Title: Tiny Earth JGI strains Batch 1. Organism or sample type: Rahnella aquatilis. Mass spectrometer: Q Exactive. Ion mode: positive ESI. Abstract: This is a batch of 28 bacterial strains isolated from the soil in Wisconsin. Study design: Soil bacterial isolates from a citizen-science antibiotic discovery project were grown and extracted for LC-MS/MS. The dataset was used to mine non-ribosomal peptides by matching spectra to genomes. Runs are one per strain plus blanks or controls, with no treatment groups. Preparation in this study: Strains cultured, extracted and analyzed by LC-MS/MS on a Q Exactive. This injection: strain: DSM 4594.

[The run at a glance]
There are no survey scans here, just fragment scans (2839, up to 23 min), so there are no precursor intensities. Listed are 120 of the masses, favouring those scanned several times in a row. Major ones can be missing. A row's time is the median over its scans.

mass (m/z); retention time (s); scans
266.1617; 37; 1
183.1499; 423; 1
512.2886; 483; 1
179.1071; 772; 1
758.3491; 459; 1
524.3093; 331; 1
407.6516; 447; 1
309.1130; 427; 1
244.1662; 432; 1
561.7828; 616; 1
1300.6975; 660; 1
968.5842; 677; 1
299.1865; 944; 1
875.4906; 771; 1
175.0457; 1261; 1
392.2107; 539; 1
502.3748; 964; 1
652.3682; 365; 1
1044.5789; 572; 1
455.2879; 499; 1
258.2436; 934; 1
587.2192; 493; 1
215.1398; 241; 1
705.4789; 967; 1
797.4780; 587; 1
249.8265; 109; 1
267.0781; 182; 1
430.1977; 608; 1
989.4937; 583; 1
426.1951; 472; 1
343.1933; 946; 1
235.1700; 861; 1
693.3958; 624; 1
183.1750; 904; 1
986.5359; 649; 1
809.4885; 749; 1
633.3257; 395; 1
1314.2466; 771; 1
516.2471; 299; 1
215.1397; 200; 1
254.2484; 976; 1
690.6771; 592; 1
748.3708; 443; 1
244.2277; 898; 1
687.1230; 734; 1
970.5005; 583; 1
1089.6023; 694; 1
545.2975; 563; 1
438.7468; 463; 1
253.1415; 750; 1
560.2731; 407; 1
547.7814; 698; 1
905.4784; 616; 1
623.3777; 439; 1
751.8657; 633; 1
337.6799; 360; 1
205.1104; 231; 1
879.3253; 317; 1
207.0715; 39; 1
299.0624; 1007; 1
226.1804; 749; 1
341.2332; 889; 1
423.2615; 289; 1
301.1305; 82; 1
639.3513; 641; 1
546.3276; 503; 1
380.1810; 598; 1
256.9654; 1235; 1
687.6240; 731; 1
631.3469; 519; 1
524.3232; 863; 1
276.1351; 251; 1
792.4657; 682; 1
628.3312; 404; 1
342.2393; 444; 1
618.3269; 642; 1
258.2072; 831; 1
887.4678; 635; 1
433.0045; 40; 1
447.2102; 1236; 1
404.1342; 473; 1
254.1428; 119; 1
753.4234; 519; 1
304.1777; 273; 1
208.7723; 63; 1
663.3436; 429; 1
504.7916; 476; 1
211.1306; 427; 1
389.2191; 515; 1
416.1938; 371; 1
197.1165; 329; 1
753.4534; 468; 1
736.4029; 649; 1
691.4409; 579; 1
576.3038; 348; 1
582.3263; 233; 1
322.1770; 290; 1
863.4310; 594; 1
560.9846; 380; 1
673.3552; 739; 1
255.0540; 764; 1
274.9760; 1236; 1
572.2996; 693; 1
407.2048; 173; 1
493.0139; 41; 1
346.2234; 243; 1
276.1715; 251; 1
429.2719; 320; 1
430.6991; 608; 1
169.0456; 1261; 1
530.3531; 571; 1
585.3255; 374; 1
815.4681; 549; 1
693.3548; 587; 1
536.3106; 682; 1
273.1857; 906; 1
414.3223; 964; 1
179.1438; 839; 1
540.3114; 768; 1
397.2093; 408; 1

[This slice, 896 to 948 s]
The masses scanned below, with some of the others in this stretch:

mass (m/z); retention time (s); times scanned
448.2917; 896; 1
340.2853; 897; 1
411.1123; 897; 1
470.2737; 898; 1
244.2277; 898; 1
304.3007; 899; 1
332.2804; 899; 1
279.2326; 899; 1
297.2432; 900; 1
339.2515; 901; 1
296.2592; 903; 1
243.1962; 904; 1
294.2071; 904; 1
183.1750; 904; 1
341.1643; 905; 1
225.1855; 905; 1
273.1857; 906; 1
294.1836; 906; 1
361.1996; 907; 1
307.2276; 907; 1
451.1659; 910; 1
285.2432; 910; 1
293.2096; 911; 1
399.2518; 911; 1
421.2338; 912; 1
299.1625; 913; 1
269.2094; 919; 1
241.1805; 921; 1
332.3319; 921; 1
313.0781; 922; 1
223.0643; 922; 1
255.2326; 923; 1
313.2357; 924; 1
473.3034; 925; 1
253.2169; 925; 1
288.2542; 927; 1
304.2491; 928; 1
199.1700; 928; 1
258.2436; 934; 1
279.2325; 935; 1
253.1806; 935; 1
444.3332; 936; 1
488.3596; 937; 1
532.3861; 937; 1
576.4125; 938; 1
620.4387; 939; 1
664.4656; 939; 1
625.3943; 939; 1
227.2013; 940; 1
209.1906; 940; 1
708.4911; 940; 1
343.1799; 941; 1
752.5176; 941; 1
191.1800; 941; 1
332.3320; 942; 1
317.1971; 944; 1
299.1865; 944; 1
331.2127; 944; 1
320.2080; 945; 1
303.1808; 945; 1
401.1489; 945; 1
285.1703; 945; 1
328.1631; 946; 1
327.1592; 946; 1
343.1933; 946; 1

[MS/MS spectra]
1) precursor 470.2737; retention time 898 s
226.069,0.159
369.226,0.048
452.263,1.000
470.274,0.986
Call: Ion C22H41NNaO8+, likely [M+Na]+ of C22H41NO8; structure open. This ion alone may not settle the call. Confidence 0.92.
Peaks: 226.069 C8H13NNaO5+; 369.226 C18H34NaO6+; 452.263 C22H39NNaO7+; 470.274 C22H41NNaO8+ precursor

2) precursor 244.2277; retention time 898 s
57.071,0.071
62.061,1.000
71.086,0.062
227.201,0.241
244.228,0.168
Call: NAE 12:0, C14H29NO2, [M+H]+; N-acylethanolamine by its class-specific fragments. The spectrum gives chain length, not branching or attachment site.
Peaks: 57.071 C4H9+; 62.061 C2H8NO+; 71.086 C5H11+; 227.201 C14H27O2+; 244.228 C14H30NO2+ precursor

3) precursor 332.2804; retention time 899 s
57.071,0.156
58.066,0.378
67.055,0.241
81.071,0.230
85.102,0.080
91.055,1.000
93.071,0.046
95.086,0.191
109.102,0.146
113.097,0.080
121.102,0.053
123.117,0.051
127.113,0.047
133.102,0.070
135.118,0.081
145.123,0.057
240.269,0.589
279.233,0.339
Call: Composition C18H38NO4+; not identified further. Confidence 0.97.
Peaks: 57.071 C4H9+; 67.055 C5H7+; 81.071 C6H9+; 85.102 C6H13+; 91.055 C7H7+; 93.071 C7H9+; 95.086 C7H11+; 109.102 C8H13+; 113.097 C7H13O+; 121.102 C9H13+; 123.117 C9H15+; 127.113 C8H15O+; 133.102 C10H13+; 135.118 C10H15+; 145.123 C8H17O2+; 240.269 C16H34N+; 279.233 C18H31O2+

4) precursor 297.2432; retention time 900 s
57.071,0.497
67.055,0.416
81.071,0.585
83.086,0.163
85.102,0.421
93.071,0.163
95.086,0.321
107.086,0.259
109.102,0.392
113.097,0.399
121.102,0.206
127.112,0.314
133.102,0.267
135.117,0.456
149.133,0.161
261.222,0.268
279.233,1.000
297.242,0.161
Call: Composition C18H33O3+; not identified further. Confidence 1.00.
Peaks: 57.071 C4H9+; 67.055 C5H7+; 81.071 C6H9+; 83.086 C6H11+; 85.102 C6H13+; 93.071 C7H9+; 95.086 C7H11+; 107.086 C8H11+; 109.102 C8H13+; 113.097 C7H13O+; 121.102 C9H13+; 127.112 C8H15O+; 133.102 C10H13+; 135.117 C10H15+; 149.133 C11H17+; 261.222 C18H29O+; 279.233 C18H31O2+; 297.242 C18H33O3+ precursor

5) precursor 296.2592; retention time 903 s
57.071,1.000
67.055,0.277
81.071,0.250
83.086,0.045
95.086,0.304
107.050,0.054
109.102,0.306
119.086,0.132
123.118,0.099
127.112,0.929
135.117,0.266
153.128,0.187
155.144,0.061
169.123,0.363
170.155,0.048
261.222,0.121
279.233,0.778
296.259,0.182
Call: Composition C18H34NO2+; not identified further. Confidence 0.99.
Peaks: 57.071 C4H9+; 67.055 C5H7+; 81.071 C6H9+; 83.086 C6H11+; 95.086 C7H11+; 107.050 C7H7O+; 109.102 C8H13+; 119.086 C9H11+; 123.118 C9H15+; 127.112 C8H15O+; 135.117 C10H15+; 153.128 C10H17O+; 155.144 C10H19O+; 169.123 C10H17O2+; 170.155 C10H20NO+; 261.222 C18H29O+; 279.233 C18H31O2+; 296.259 C18H34NO2+ precursor

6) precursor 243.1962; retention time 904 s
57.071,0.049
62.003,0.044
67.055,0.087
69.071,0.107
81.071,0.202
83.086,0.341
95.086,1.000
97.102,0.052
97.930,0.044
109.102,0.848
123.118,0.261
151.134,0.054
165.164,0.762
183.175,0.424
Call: Composition C14H27O3+; not identified further. Confidence 1.00.
Peaks: 57.071 C4H9+; 67.055 C5H7+; 69.071 C5H9+; 81.071 C6H9+; 83.086 C6H11+; 95.086 C7H11+; 97.102 C7H13+; 109.102 C8H13+; 123.118 C9H15+; 165.164 C12H21+; 183.175 C12H23O+
Structure candidates for C14H26O3 [M+H]+, most likely first: [(Z)-12-hydroxydodec-9-enyl] acetate, CC(=O)OCCCCCCCCC=CCCO: 0.15; none of these: 0.85

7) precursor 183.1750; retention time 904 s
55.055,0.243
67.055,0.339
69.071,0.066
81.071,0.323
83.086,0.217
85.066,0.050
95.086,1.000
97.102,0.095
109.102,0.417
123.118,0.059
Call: Composition C12H23O+; not identified further. Confidence 1.00.
Peaks: 55.055 C4H7+; 67.055 C5H7+; 69.071 C5H9+; 81.071 C6H9+; 83.086 C6H11+; 85.066 C5H9O+; 95.086 C7H11+; 97.102 C7H13+; 109.102 C8H13+; 123.118 C9H15+
Structure candidates for C12H22O [M+H]+, most likely first: dodec-6-en-2-one, CCCCCC=CCCCC(C)=O: 0.05; none of these: 0.95

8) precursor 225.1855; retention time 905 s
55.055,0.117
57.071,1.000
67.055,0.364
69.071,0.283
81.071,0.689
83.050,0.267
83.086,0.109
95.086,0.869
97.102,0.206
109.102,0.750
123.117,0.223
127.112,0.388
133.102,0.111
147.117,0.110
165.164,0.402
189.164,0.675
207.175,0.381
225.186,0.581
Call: Composition C14H25O2+; not identified further. Confidence 1.00.
Peaks: 55.055 C4H7+; 57.071 C4H9+; 67.055 C5H7+; 69.071 C5H9+; 81.071 C6H9+; 83.050 C5H7O+; 83.086 C6H11+; 95.086 C7H11+; 97.102 C7H13+; 109.102 C8H13+; 123.117 C9H15+; 127.112 C8H15O+; 147.117 C11H15+; 165.164 C12H21+; 189.164 C14H21+; 207.175 C14H23O+; 225.186 C14H25O2+ precursor

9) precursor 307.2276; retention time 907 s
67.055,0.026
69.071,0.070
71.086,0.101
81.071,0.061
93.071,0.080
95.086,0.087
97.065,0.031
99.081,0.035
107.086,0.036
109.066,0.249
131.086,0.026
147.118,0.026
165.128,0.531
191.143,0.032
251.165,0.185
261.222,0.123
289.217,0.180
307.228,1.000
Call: Composition C19H31O3+; not identified further. Confidence 1.00.
Peaks: 67.055 C5H7+; 69.071 C5H9+; 71.086 C5H11+; 81.071 C6H9+; 93.071 C7H9+; 95.086 C7H11+; 97.065 C6H9O+; 99.081 C6H11O+; 107.086 C8H11+; 109.066 C7H9O+; 131.086 C10H11+; 147.118 C11H15+; 165.128 C11H17O+; 191.143 C13H19O+; 251.165 C15H23O3+; 261.222 C18H29O+; 289.217 C19H29O2+; 307.228 C19H31O3+ precursor

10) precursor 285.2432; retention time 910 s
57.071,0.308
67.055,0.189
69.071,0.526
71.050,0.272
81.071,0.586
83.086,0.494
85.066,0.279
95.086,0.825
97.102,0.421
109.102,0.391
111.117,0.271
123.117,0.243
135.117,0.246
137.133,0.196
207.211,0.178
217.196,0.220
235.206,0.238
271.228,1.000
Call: Ion C17H33O3+, likely [M+H]+ of C17H32O3; structure open. Confidence 0.91.
Peaks: 57.071 C4H9+; 67.055 C5H7+; 69.071 C5H9+; 71.050 C4H7O+; 81.071 C6H9+; 83.086 C6H11+; 85.066 C5H9O+; 95.086 C7H11+; 97.102 C7H13+; 109.102 C8H13+; 111.117 C8H15+; 123.117 C9H15+; 135.117 C10H15+; 137.133 C10H17+; 207.211 C15H27+; 217.196 C16H25+; 235.206 C16H27O+; 271.228 C16H31O3+
Structure candidates for C17H32O3 [M+H]+, most likely first: methyl 12-oxohexadecanoate, CCCCC(=O)CCCCCCCCCCC(=O)OC: 0.10; methyl 11-oxohexadecanoate, CCCCCC(=O)CCCCCCCCCC(=O)OC: 0.03; none of these: 0.87

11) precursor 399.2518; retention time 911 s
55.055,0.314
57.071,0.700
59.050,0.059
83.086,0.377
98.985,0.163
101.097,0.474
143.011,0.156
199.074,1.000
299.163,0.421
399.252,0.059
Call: C18H39O7P, seen as [M+H]+; assigned to Tri(butoxyethyl)phosphate, CCCCOCCOP(=O)(OCCOCCCC)OCCOCCCC. Confidence 0.97.
Peaks: 55.055 C4H7+; 57.071 C4H9+ (piece *CCCC); 59.050 C3H7O+; 83.086 C6H11+; 98.985 H4O4P+; 101.097 C6H13O+ (piece *CCOCCCC); 143.011 C2H8O5P+; 199.074 C6H16O5P+; 299.163 C12H28O6P+ (piece *OP(=O)(OCCOCCCC)OCCOCCCC); 399.252 C18H40O7P+ precursor
Structure candidates for C18H39O7P [M+H]+, most likely first: Tri(butoxyethyl)phosphate, CCCCOCCOP(=O)(OCCOCCCC)OCCOCCCC: 0.97; none of these: 0.03

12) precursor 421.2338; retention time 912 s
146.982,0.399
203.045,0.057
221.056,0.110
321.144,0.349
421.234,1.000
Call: Comes out with scan 11, and together they fit one molecule, C18H39O7P, as [M+H]+ there and [M+Na]+ here. That would make the ion C18H39NaO7P+.
Peaks: 146.982 C2H5NaO4P+; 203.045 C6H13NaO4P+; 221.056 C6H15NaO5P+; 321.144 C12H27NaO6P+; 421.234 C18H39NaO7P+ precursor
Structure candidates for C18H39O7P [M+Na]+, most likely first: Tri(butoxyethyl)phosphate, CCCCOCCOP(=O)(OCCOCCCC)OCCOCCCC: 0.17; none of these: 0.83

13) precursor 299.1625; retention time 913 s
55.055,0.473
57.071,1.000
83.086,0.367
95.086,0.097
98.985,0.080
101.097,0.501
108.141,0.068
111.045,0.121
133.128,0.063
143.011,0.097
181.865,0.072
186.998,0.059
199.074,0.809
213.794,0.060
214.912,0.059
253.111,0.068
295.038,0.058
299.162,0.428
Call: Level 2: Bis(2-butoxyethyl) hydrogen phosphate | C12H27O6P | [M+H]+ | CCCCOCCOP(=O)(O)OCCOCCCC.
Peaks: 55.055 C4H7+; 57.071 C4H9+ (piece *CCCC); 83.086 C6H11+; 98.985 H4O4P+; 101.097 C6H13O+ (piece *CCOCCCC); 143.011 C2H8O5P+; 199.074 C6H16O5P+ (piece *OP(=O)(O)OCCOCCCC); 299.162 C12H28O6P+ precursor

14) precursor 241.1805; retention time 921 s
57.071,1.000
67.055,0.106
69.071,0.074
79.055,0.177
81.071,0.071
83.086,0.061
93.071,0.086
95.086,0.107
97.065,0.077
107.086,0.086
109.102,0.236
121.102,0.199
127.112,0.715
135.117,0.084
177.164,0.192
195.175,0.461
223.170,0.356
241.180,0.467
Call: Composition C14H25O3+; not identified further. Confidence 0.99.
Peaks: 57.071 C4H9+; 67.055 C5H7+; 69.071 C5H9+; 79.055 C6H7+; 81.071 C6H9+; 83.086 C6H11+; 93.071 C7H9+; 95.086 C7H11+; 97.065 C6H9O+; 107.086 C8H11+; 109.102 C8H13+; 121.102 C9H13+; 127.112 C8H15O+; 135.117 C10H15+; 177.164 C13H21+; 195.175 C13H23O+; 223.170 C14H23O2+; 241.180 C14H25O3+ precursor

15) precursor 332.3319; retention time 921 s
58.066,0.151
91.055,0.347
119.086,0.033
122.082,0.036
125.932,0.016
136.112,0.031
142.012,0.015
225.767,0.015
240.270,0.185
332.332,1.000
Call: Benzyl-dimethyl-tetradecylammonium, CCCCCCCCCCCCCC[N+](C)(C)Cc1ccccc1 or a close isomer (C23H42N, [M]+). Confidence 0.94.
Peaks: 58.066 C3H8N+; 91.055 C7H7+; 119.086 C9H11+; 136.112 C9H14N+; 240.270 C16H34N+; 332.332 C23H42N+ precursor

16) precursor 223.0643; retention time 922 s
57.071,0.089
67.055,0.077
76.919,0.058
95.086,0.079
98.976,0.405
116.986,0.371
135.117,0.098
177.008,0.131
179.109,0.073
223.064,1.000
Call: Small ions: 95.086 C7H11+. No formula scored well. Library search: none.

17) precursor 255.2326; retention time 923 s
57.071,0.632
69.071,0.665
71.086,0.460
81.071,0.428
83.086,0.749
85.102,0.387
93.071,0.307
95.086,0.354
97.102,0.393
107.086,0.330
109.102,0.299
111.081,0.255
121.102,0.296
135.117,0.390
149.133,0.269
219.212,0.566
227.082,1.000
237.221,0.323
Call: Composition C16H31O2+; not identified further. Confidence 1.00.
Peaks: 57.071 C4H9+; 69.071 C5H9+; 71.086 C5H11+; 81.071 C6H9+; 83.086 C6H11+; 85.102 C6H13+; 93.071 C7H9+; 95.086 C7H11+; 97.102 C7H13+; 107.086 C8H11+; 109.102 C8H13+; 111.081 C7H11O+; 121.102 C9H13+; 135.117 C10H15+; 219.212 C16H27+

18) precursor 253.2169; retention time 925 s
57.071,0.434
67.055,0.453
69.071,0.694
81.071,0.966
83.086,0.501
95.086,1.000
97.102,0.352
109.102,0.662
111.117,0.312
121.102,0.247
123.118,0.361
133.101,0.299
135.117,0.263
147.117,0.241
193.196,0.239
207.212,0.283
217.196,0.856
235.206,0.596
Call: Composition C16H29O2+; not identified further. Confidence 1.00. Class: Fatty Acyls.
Peaks: 57.071 C4H9+; 67.055 C5H7+; 69.071 C5H9+; 81.071 C6H9+; 83.086 C6H11+; 95.086 C7H11+; 97.102 C7H13+; 109.102 C8H13+; 111.117 C8H15+; 121.102 C9H13+; 123.118 C9H15+; 133.101 C10H13+; 135.117 C10H15+; 193.196 C14H25+; 207.212 C15H27+; 217.196 C16H25+; 235.206 C16H27O+

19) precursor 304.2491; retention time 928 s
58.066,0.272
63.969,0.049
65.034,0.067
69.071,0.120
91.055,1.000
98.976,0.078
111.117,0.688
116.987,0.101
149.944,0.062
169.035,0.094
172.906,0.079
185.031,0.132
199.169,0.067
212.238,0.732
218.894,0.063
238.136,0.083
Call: Composition C16H34NO4+; not identified further. Confidence 0.99.
Peaks: 69.071 C5H9+; 91.055 C7H7+; 111.117 C8H15+; 199.169 C12H23O2+; 212.238 C14H30N+

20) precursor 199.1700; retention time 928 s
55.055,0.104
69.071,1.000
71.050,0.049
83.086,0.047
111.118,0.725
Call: Composition C12H23O2+; not identified further. Confidence 1.00.
Peaks: 55.055 C4H7+; 69.071 C5H9+; 71.050 C4H7O+; 83.086 C6H11+; 111.118 C8H15+
Structure candidates for C12H24O3 [M+H-H2O]+, most likely first: CC(C)C(=O)OCC(C)(C)C(O)C(C)C: 0.16; none of these: 0.84

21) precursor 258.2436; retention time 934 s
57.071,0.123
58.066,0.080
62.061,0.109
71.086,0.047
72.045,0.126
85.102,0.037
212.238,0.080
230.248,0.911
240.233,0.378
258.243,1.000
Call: Ion C15H32NO2+, likely [M+H]+ of C15H31NO2; structure open. Confidence 0.93.
Peaks: 57.071 C4H9+; 58.066 C3H8N+; 62.061 C2H8NO+; 71.086 C5H11+; 72.045 C3H6NO+; 85.102 C6H13+; 212.238 C14H30N+; 230.248 C14H32NO+; 240.233 C15H30NO+; 258.243 C15H32NO2+ precursor
Structure candidates for C15H31NO2 [M+H]+, most likely first: CCCCCCCCCCCCN(C=O)CCO (in silico): 0.20; none of these: 0.80

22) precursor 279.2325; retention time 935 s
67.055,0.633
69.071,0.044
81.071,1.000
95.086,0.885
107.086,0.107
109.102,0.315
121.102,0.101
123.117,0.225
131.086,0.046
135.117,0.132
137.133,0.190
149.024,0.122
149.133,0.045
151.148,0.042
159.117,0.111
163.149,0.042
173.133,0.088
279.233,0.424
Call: Composition C18H31O2+; not identified further. Confidence 1.00. Class: Fatty Acyls.
Peaks: 67.055 C5H7+; 69.071 C5H9+; 81.071 C6H9+; 95.086 C7H11+; 107.086 C8H11+; 109.102 C8H13+; 121.102 C9H13+; 123.117 C9H15+; 131.086 C10H11+; 135.117 C10H15+; 137.133 C10H17+; 149.133 C11H17+; 151.148 C11H19+; 163.149 C12H19+; 279.233 C18H31O2+ precursor

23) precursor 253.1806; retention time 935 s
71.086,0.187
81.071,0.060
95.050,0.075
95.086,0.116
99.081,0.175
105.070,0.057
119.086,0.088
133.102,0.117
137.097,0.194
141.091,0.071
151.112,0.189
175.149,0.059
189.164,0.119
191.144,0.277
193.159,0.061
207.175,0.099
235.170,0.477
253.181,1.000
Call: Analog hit: 5-hydroxyculmorin | CC1(C)C(O)CCC2(C)C3C(O)CC2(C)C(O)C31 | [M+H-H2O]+ | delta +15.9949 | +O. 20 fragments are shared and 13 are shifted. That gives C15H25O3+. The scaffold is a hypothesis.
Peaks: 81.071 C6H9+; 95.050 C6H7O+; 95.086 C7H11+; 99.081 C6H11O+; 105.070 C8H9+; 119.086 C9H11+; 133.102 C10H13+; 137.097 C9H13O+; 141.091 C8H13O2+; 151.112 C10H15O+; 175.149 C13H19+; 191.144 C13H19O+; 193.159 C13H21O+; 207.175 C14H23O+; 235.170 C15H23O2+; 253.181 C15H25O3+ precursor

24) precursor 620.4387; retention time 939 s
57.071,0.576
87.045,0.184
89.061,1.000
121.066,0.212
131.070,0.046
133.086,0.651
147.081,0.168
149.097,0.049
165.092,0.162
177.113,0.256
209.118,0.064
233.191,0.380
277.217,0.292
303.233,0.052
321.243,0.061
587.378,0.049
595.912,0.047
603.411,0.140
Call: Ion C32H62NO10+, likely [M+NH4]+ of C32H58O10; structure open. Confidence 0.98.
Peaks: 57.071 C4H9+; 87.045 C4H7O2+; 89.061 C4H9O2+; 121.066 C8H9O+; 131.070 C6H11O3+; 133.086 C6H13O3+; 147.081 C10H11O+; 149.097 C10H13O+; 165.092 C10H13O2+; 177.113 C8H17O4+; 209.118 C12H17O3+; 233.191 C16H25O+; 277.217 C18H29O2+; 303.233 C20H31O2+; 321.243 C20H33O3+
Structure candidates for C32H58O10 [M+NH4]+, most likely first: Igepal CA, CC(C)(C)CC(C)(C)c1ccc(OCCOCCOCCOCCOCCOCCOCCOCCOCCO)cc1: 0.48; CCCCCCCCc1ccc(OCCOCCOCCOCCOCCOCCOCCOCCOCCO)cc1: 0.10; none of these: 0.42

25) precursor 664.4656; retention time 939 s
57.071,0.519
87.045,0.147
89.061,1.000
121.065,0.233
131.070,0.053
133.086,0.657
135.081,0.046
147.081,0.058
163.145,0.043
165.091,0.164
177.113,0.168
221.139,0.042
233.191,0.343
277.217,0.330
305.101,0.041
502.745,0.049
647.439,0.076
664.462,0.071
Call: Ion C34H66NO11+, likely [M+NH4]+ of C34H62O11; structure open. Confidence 0.98.
Peaks: 57.071 C4H9+; 87.045 C4H7O2+; 89.061 C4H9O2+; 121.065 C8H9O+; 131.070 C6H11O3+; 133.086 C6H13O3+; 135.081 C9H11O+; 147.081 C10H11O+; 165.091 C10H13O2+; 177.113 C8H17O4+; 221.139 C10H21O5+; 233.191 C16H25O+; 277.217 C18H29O2+; 647.439 C34H63O11+; 664.462 C34H66NO11+ precursor
Structure candidates for C34H62O11 [M+NH4]+, most likely first: Oxtoxynol-10, CC(C)(C)CC(C)(C)c1ccc(OCCOCCOCCOCCOCCOCCOCCOCCOCCOCCO)cc1: 0.48; CCCCCCCCc1ccc(OCCOCCOCCOCCOCCOCCOCCOCCOCCOCCO)cc1: 0.10; none of these: 0.42

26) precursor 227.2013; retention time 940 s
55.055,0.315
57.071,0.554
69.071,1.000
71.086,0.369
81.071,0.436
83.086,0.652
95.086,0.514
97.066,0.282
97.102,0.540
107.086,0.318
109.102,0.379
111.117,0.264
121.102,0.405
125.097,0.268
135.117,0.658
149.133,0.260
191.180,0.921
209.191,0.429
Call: Composition C14H27O2+; not identified further. Confidence 1.00.
Peaks: 55.055 C4H7+; 57.071 C4H9+; 69.071 C5H9+; 71.086 C5H11+; 81.071 C6H9+; 83.086 C6H11+; 95.086 C7H11+; 97.066 C6H9O+; 97.102 C7H13+; 107.086 C8H11+; 109.102 C8H13+; 111.117 C8H15+; 121.102 C9H13+; 125.097 C8H13O+; 149.133 C11H17+; 191.180 C14H23+; 209.191 C14H25O+

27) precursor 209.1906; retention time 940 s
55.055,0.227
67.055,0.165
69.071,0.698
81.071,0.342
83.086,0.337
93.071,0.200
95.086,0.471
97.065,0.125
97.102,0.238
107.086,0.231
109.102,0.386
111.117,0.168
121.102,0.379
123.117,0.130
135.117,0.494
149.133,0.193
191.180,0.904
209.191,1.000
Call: Composition C14H25O+; not identified further. Confidence 1.00.
Peaks: 55.055 C4H7+; 67.055 C5H7+; 69.071 C5H9+; 81.071 C6H9+; 83.086 C6H11+; 93.071 C7H9+; 95.086 C7H11+; 97.065 C6H9O+; 97.102 C7H13+; 107.086 C8H11+; 109.102 C8H13+; 111.117 C8H15+; 121.102 C9H13+; 123.117 C9H15+; 135.117 C10H15+; 149.133 C11H17+; 191.180 C14H23+; 209.191 C14H25O+ precursor

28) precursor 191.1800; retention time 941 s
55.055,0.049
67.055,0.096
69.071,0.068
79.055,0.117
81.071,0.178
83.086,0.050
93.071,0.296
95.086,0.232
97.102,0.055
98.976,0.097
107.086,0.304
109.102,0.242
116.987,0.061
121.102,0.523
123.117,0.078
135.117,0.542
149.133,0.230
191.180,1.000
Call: Composition C14H23+; not identified further. Confidence 1.00.
Peaks: 55.055 C4H7+; 67.055 C5H7+; 69.071 C5H9+; 79.055 C6H7+; 81.071 C6H9+; 83.086 C6H11+; 93.071 C7H9+; 95.086 C7H11+; 97.102 C7H13+; 107.086 C8H11+; 109.102 C8H13+; 121.102 C9H13+; 123.117 C9H15+; 135.117 C10H15+; 149.133 C11H17+; 191.180 C14H23+ precursor

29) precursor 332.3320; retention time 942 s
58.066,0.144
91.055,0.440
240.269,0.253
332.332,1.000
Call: Benzyl-dimethyl-tetradecylammonium, CCCCCCCCCCCCCC[N+](C)(C)Cc1ccccc1 or a close isomer (C23H42N, [M]+). Confidence 0.97.
Peaks: 58.066 C3H8N+; 91.055 C7H7+; 240.269 C16H34N+; 332.332 C23H42N+ precursor

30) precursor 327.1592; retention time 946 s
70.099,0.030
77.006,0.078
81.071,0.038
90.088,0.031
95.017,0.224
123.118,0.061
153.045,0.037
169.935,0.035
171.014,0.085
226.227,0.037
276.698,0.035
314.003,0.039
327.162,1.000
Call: Small ions: 123.118 C9H15+. Formula candidates: C12H27N2O6S+ 0.34. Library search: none.

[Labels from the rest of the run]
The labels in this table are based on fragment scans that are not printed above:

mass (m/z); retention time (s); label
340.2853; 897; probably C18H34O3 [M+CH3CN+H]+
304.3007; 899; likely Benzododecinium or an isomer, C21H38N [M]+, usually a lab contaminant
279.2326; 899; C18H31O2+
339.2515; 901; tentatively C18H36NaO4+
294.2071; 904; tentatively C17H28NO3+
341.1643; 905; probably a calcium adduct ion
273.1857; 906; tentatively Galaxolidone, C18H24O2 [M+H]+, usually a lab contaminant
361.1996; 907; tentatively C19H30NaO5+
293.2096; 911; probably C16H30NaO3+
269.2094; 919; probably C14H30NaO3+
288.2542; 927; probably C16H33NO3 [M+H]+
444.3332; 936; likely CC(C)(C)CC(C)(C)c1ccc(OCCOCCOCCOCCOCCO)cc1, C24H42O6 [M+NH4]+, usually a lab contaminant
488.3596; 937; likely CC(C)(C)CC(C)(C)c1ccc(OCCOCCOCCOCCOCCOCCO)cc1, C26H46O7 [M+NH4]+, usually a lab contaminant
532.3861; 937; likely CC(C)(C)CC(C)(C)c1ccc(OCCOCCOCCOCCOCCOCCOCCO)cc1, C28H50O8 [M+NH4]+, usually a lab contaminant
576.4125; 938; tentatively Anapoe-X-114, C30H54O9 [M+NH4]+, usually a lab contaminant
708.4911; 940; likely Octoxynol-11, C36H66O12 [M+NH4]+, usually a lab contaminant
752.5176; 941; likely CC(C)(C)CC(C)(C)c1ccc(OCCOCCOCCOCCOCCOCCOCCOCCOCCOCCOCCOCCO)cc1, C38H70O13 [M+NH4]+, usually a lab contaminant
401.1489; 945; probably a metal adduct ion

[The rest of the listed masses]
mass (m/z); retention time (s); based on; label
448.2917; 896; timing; probably [M+H]+ of the molecule that gives 470.2737 (C22H41NO8)
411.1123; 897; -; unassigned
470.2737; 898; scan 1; probably C22H41NO8 [M+Na]+
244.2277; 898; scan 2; NAE 12:0, C14H29NO2 [M+H]+
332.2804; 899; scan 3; C18H38NO4+
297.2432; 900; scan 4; C18H33O3+
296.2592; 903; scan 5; C18H34NO2+
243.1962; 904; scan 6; C14H27O3+
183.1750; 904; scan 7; C12H23O+
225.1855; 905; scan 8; C14H25O2+
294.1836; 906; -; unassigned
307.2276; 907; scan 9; C19H31O3+
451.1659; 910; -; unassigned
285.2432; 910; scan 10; probably C17H32O3 [M+H]+
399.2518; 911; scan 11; Tri(butoxyethyl)phosphate, C18H39O7P [M+H]+, usually a lab contaminant
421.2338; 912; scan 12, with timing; probably [M+Na]+ of the molecule that gives 399.2518 (Tri(butoxyethyl)phosphate), usually a lab contaminant
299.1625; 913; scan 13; putatively Bis(2-butoxyethyl) hydrogen phosphate, C12H27O6P [M+H]+, usually a lab contaminant
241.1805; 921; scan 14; C14H25O3+
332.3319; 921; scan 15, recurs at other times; Benzyl-dimethyl-tetradecylammonium or an isomer, C23H42N [M]+, usually a lab contaminant (perhaps background, or a peak's tail)
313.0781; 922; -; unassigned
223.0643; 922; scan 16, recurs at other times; unassigned (perhaps background, or a peak's tail)
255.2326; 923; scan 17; C16H31O2+
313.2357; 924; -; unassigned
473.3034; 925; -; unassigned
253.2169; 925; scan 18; C16H29O2+
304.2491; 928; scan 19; C16H34NO4+
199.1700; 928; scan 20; C12H23O2+
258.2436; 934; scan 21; probably C15H31NO2 [M+H]+
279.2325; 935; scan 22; C18H31O2+
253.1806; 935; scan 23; C15H25O3+
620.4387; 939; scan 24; probably C32H58O10 [M+NH4]+, in a PEG-type series, so probably a contaminant
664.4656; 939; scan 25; probably C34H62O11 [M+NH4]+, in a PEG-type series, so probably a contaminant
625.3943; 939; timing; probably [M+Na]+ of the molecule that gives 620.4387 (C32H58O10), in a PEG-type series, so probably a contaminant
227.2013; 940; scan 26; C14H27O2+
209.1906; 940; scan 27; C14H25O+
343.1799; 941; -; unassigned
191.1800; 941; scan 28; C14H23+
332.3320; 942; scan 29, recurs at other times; Benzyl-dimethyl-tetradecylammonium or an isomer, C23H42N [M]+, usually a lab contaminant (perhaps background, or a peak's tail)
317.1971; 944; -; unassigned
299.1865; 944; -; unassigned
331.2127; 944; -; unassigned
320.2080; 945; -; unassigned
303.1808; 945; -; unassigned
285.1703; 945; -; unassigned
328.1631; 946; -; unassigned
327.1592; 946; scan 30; unassigned
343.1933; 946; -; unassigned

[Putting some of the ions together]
- At 898 s, 2 masses probably come from one molecule, C22H41NO8: 470.2737 [M+Na]+ and 448.2917 [M+H]+.
- At 911 s, 2 masses probably come from one molecule, Tri(butoxyethyl)phosphate (C18H39O7P), usually a lab contaminant: 399.2518 [M+H]+ and 421.2338 [M+Na]+.
- At 939 s, 2 masses probably come from one molecule, C32H58O10, in a PEG-type series, so probably a contaminant: 620.4387 [M+NH4]+ and 625.3943 [M+Na]+.